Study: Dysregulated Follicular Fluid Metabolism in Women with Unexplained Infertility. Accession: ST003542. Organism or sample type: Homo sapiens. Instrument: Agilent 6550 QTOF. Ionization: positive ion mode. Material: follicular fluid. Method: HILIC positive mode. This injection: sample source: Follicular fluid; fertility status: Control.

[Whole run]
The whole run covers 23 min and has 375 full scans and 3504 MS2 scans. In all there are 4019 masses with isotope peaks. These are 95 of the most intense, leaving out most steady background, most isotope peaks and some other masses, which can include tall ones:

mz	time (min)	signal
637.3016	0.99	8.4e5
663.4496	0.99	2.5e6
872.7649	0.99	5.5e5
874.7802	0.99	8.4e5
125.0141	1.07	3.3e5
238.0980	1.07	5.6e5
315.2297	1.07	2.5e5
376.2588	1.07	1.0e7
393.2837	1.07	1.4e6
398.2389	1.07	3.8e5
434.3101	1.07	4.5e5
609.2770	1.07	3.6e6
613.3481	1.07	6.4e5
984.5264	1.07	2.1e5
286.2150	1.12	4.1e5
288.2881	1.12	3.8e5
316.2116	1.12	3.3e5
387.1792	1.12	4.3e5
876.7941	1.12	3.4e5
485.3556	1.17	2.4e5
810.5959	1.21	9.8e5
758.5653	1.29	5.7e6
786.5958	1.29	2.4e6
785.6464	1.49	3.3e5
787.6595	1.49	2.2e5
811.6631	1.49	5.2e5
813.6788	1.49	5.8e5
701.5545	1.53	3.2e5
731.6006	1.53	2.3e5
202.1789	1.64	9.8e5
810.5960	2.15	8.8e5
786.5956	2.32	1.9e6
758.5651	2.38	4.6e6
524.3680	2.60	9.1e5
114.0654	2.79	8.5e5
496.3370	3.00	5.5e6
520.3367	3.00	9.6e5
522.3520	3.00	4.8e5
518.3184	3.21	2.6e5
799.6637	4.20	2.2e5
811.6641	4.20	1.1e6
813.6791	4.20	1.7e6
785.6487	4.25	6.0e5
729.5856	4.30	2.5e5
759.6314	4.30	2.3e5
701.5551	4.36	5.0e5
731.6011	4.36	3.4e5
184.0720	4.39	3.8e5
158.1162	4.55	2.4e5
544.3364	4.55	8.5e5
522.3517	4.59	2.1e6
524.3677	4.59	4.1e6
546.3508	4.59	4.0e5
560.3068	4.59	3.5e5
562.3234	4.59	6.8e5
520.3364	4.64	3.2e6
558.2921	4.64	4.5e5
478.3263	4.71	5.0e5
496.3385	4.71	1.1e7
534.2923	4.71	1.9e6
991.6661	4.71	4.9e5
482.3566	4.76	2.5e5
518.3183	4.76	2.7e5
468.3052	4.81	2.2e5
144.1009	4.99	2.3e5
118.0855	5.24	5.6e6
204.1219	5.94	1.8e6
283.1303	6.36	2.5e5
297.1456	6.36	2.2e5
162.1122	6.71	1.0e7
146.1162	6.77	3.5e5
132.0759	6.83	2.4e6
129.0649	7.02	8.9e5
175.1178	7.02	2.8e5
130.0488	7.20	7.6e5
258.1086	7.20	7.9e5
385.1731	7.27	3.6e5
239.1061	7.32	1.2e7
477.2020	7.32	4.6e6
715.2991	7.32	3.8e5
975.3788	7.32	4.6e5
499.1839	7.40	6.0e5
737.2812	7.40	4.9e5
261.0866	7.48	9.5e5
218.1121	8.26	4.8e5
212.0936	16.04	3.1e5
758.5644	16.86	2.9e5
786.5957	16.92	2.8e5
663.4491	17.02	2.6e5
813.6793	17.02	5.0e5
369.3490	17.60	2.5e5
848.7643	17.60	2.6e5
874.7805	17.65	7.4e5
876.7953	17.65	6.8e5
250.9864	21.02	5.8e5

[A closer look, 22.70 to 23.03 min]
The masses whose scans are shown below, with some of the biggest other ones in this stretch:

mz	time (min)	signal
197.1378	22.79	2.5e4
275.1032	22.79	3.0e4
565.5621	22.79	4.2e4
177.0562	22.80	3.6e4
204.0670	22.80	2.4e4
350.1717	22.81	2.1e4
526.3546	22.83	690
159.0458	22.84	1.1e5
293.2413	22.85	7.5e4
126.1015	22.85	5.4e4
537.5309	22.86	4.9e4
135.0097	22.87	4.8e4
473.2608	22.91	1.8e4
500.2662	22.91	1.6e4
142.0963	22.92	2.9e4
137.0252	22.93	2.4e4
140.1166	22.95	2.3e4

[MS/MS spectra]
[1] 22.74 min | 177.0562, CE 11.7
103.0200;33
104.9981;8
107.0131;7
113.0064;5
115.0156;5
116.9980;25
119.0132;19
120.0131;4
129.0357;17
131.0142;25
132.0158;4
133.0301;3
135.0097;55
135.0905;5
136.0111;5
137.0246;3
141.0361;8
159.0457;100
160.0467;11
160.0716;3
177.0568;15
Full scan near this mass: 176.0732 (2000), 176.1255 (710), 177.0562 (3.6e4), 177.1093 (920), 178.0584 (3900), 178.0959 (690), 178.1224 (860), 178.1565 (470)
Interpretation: Probably not a sample metabolite as such: aluminium adduct ion, AlC5H12NO4+. Estimated probability 0.73.

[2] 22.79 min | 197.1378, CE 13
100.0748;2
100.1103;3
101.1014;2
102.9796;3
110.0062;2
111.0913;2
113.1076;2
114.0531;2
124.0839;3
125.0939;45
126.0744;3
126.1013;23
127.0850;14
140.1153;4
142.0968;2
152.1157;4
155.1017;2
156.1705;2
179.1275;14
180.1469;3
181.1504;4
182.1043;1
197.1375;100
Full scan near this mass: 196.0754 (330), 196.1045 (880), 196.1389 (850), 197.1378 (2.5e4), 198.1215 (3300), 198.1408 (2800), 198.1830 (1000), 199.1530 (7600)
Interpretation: Neutral losses: H2O to 179.1275. Ranked ion formulas (unconfirmed): C9H17N4O+, score 0.92. Top candidate: [M+H]+ of C9H16N4O. Under C9H17N4O+: peaks explained: 179.1275 C9H15N4+, 127.0850 C6H11N2O+, 126.1013 C6H12N3+, 111.0913 C6H11N2+, 100.1103 C6H14N+, 100.0748 C5H10NO+.

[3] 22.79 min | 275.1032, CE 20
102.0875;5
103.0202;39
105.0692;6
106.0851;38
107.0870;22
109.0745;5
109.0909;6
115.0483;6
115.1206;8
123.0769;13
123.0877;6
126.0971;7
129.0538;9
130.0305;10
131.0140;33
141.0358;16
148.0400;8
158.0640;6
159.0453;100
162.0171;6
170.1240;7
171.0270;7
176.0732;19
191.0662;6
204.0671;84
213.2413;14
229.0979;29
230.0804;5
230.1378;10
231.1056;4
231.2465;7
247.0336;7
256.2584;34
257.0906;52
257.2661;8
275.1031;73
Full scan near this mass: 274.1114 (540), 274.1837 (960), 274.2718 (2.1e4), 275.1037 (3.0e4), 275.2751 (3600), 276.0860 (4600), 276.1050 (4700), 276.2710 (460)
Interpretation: Neutral losses: CH2O2 to 229.0979. Low-mass fragments fit 129.0538 C6H9O3+, 106.0851 C4H12NO2+, 105.0692 C8H9+.

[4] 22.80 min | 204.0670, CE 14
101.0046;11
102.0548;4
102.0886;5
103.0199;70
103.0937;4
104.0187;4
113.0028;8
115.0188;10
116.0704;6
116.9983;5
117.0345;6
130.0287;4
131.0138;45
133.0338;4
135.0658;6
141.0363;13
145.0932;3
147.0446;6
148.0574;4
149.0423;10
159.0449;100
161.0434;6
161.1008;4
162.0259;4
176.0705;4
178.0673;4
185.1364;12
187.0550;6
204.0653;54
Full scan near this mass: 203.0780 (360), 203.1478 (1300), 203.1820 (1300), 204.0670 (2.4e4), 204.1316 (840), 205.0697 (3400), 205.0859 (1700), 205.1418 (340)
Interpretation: Neutral losses: CH3NO to 159.0449.

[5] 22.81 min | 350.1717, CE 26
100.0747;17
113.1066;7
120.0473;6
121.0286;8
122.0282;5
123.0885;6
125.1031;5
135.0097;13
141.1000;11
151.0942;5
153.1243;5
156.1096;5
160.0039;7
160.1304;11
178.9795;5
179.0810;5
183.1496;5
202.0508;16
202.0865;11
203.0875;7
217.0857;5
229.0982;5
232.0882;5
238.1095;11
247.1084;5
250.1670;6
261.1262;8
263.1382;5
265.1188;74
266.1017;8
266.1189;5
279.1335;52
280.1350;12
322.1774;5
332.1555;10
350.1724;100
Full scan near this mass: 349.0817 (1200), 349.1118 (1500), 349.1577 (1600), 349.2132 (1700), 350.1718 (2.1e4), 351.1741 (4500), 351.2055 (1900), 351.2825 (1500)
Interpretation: Low-mass fragments fit 113.1066 C6H13N2+, 100.0747 C5H10NO+.

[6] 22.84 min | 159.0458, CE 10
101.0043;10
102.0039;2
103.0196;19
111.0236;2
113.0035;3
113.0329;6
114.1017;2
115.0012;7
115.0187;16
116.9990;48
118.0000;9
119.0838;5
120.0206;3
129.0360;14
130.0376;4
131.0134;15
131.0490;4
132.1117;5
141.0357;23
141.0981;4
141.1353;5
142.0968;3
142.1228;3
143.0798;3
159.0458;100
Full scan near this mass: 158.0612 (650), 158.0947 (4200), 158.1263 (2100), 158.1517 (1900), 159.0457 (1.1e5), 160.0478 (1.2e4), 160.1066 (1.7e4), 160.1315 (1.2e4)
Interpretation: Neutral losses: H2O to 141.0357, C2H4 to 131.0134, CH2O to 129.0360, C3H6 to 116.9990.

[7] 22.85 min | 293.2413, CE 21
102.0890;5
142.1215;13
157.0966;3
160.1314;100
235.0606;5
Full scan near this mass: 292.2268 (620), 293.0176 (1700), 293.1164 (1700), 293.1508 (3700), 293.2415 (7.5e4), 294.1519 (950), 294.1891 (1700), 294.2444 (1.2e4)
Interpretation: Tentatively Edetol, CC(O)CN(CCN(CC(C)O)CC(C)O)CC(C)O (C14H32N2O4, [M+H]+). The call may need more than this one scan. Estimated probability 0.62.
Possible structures for C14H32N2O4 [M+H]+ (probability): Edetol, CC(O)CN(CCN(CC(C)O)CC(C)O)CC(C)O (0.62); not listed (0.38)
Fragment ions: 142.1215 = C8H16NO+; 160.1314 = C8H18NO2+

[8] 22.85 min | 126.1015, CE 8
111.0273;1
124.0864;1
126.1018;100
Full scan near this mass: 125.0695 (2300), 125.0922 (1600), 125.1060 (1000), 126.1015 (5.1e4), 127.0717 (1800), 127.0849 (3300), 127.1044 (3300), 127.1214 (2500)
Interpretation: Tentative composition C6H12N3+.

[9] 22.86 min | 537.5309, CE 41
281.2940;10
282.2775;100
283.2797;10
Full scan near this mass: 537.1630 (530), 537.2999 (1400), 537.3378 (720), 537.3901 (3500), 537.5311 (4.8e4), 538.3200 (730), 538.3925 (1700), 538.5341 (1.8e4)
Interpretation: [M+H]+ of C34H68N2O2; a weak lead is N-[2-(hexadecanoylamino)ethyl]hexadecanamide, CCCCCCCCCCCCCCCC(=O)NCCNC(=O)CCCCCCCCCCCCCCC or something close to it. Estimated probability 0.68.
Fragment ions: 282.2775 = C18H36NO+

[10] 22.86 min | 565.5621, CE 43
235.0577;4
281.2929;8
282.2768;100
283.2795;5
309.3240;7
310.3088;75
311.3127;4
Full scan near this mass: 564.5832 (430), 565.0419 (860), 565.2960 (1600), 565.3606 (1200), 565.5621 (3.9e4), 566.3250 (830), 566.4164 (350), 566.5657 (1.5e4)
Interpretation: [M+H]+ of C36H72N2O2; probably N-[2-(hexadecanoylamino)ethyl]octadecanamide, CCCCCCCCCCCCCCCCCC(=O)NCCNC(=O)CCCCCCCCCCCCCCC or a near isomer. Estimated probability 0.72.
Fragment ions: 281.2929 = C18H37N2+; 282.2768 = C18H36NO+; 309.3240 = C20H41N2+; 310.3088 = C20H40NO+

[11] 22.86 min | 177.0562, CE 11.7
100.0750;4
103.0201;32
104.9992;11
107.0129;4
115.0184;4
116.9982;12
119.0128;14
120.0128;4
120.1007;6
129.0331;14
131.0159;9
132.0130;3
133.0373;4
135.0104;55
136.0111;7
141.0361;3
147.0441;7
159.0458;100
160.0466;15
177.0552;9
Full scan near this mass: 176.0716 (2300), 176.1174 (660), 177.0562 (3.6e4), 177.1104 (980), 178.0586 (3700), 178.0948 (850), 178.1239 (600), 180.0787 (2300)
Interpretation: Probably not a sample metabolite as such: aluminium adduct ion, AlC5H12NO4+. Estimated probability 0.73.

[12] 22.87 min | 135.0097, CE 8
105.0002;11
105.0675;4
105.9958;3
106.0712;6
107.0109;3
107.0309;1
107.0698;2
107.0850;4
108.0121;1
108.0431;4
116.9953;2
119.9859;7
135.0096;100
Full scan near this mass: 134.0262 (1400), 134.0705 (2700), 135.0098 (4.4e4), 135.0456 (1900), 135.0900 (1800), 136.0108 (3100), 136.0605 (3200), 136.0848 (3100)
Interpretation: Neutral losses: CH2O to 105.0002.

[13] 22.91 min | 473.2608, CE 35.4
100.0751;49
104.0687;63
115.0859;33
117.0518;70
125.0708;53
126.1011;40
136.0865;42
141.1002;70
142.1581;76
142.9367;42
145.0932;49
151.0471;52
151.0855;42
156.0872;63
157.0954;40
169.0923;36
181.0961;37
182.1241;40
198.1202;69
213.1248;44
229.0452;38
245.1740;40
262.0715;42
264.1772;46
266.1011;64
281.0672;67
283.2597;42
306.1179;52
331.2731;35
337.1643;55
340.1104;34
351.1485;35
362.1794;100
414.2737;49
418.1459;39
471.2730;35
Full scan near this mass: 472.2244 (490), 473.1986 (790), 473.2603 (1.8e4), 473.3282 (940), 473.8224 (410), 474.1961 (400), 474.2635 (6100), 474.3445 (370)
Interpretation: Low-mass fragments fit 157.0954 C7H13N2O2+, 151.0855 C8H11N2O+, 142.1581 C9H20N+, 126.1011 C6H12N3+, 115.0859 C5H11N2O+, 100.0751 C5H10NO+.

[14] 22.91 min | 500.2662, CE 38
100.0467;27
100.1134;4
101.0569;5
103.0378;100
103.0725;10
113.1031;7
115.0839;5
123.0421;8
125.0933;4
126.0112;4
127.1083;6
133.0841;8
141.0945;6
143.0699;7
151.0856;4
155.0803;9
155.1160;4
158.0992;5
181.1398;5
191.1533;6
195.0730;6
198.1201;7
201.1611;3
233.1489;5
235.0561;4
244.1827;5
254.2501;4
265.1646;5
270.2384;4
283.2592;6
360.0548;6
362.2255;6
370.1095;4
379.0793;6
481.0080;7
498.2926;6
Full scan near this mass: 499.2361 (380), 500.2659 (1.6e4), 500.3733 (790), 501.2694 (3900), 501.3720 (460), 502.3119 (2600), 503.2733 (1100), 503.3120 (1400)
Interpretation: Tentative composition C21H42NO12+. Estimated probability 0.59.
Fragment ions: 103.0378 = C4H7O3+; 123.0421 = C7H7O2+; 133.0841 = C6H13O3+; 143.0699 = C7H11O3+

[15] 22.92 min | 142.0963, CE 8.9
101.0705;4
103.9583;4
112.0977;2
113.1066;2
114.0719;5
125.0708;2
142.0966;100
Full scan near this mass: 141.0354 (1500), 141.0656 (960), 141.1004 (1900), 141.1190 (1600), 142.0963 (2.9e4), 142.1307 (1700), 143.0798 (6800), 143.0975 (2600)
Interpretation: Tentative composition C6H12N3O+.

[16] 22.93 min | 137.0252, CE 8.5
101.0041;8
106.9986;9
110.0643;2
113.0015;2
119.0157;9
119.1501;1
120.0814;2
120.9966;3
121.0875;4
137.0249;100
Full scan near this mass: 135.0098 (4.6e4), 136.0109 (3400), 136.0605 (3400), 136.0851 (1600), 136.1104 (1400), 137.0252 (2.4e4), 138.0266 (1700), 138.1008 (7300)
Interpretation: Neutral losses: H2O to 119.0157, 2 H2O to 101.0041.

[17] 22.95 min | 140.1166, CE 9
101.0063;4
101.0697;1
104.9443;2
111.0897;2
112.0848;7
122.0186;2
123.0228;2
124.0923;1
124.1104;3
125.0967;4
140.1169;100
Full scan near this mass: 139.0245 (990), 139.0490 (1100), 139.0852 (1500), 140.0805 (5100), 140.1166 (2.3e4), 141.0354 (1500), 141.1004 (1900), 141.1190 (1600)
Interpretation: Neutral losses: C2H4 to 112.0848.

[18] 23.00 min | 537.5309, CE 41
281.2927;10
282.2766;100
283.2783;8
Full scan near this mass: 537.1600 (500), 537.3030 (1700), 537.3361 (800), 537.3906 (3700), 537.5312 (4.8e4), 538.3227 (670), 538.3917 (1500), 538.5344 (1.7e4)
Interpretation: [M+H]+ of C34H68N2O2; a weak lead is N-[2-(hexadecanoylamino)ethyl]hexadecanamide, CCCCCCCCCCCCCCCC(=O)NCCNC(=O)CCCCCCCCCCCCCCC or something close to it. Estimated probability 0.67.
Fragment ions: 281.2927 = C18H37N2+; 282.2766 = C18H36NO+

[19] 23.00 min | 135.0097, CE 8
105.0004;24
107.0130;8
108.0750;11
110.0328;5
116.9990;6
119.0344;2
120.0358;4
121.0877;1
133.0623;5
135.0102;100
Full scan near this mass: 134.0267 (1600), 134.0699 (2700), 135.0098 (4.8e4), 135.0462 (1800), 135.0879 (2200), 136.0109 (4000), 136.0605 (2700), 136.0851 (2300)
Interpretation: Neutral losses: H2O to 116.9990, CH2O to 105.0004.

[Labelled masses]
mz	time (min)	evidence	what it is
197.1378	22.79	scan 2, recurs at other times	unlabelled (perhaps background, or a peak's tail)
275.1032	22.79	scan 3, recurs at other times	unlabelled (perhaps background, or a peak's tail)
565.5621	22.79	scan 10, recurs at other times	likely N-[2-(hexadecanoylamino)ethyl]octadecanamide or an isomer, C36H72N2O2 [M+H]+, usually a lab contaminant (perhaps background, or a peak's tail)
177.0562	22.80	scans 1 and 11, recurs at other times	probably an aluminium adduct ion (perhaps background, or a peak's tail)
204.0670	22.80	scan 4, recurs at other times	unlabelled (perhaps background, or a peak's tail)
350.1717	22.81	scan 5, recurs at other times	unlabelled (perhaps background, or a peak's tail)
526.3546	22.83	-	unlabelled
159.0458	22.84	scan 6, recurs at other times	unlabelled (perhaps background, or a peak's tail)
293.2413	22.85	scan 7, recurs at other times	tentatively Edetol, C14H32N2O4 [M+H]+, usually a lab contaminant (perhaps background, or a peak's tail)
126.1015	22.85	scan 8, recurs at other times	tentatively C6H12N3+ (perhaps background, or a peak's tail)
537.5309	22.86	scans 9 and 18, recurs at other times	tentatively N-[2-(hexadecanoylamino)ethyl]hexadecanamide or an isomer, C34H68N2O2 [M+H]+, usually a lab contaminant (perhaps background, or a peak's tail)
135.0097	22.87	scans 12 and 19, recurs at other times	unlabelled (perhaps background, or a peak's tail)
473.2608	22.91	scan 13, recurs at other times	unlabelled (perhaps background, or a peak's tail)
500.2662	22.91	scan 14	tentatively C21H42NO12+
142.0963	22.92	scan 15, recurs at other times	tentatively C6H12N3O+ (perhaps background, or a peak's tail)
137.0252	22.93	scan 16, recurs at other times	unlabelled (perhaps background, or a peak's tail)
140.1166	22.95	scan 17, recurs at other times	unlabelled (perhaps background, or a peak's tail)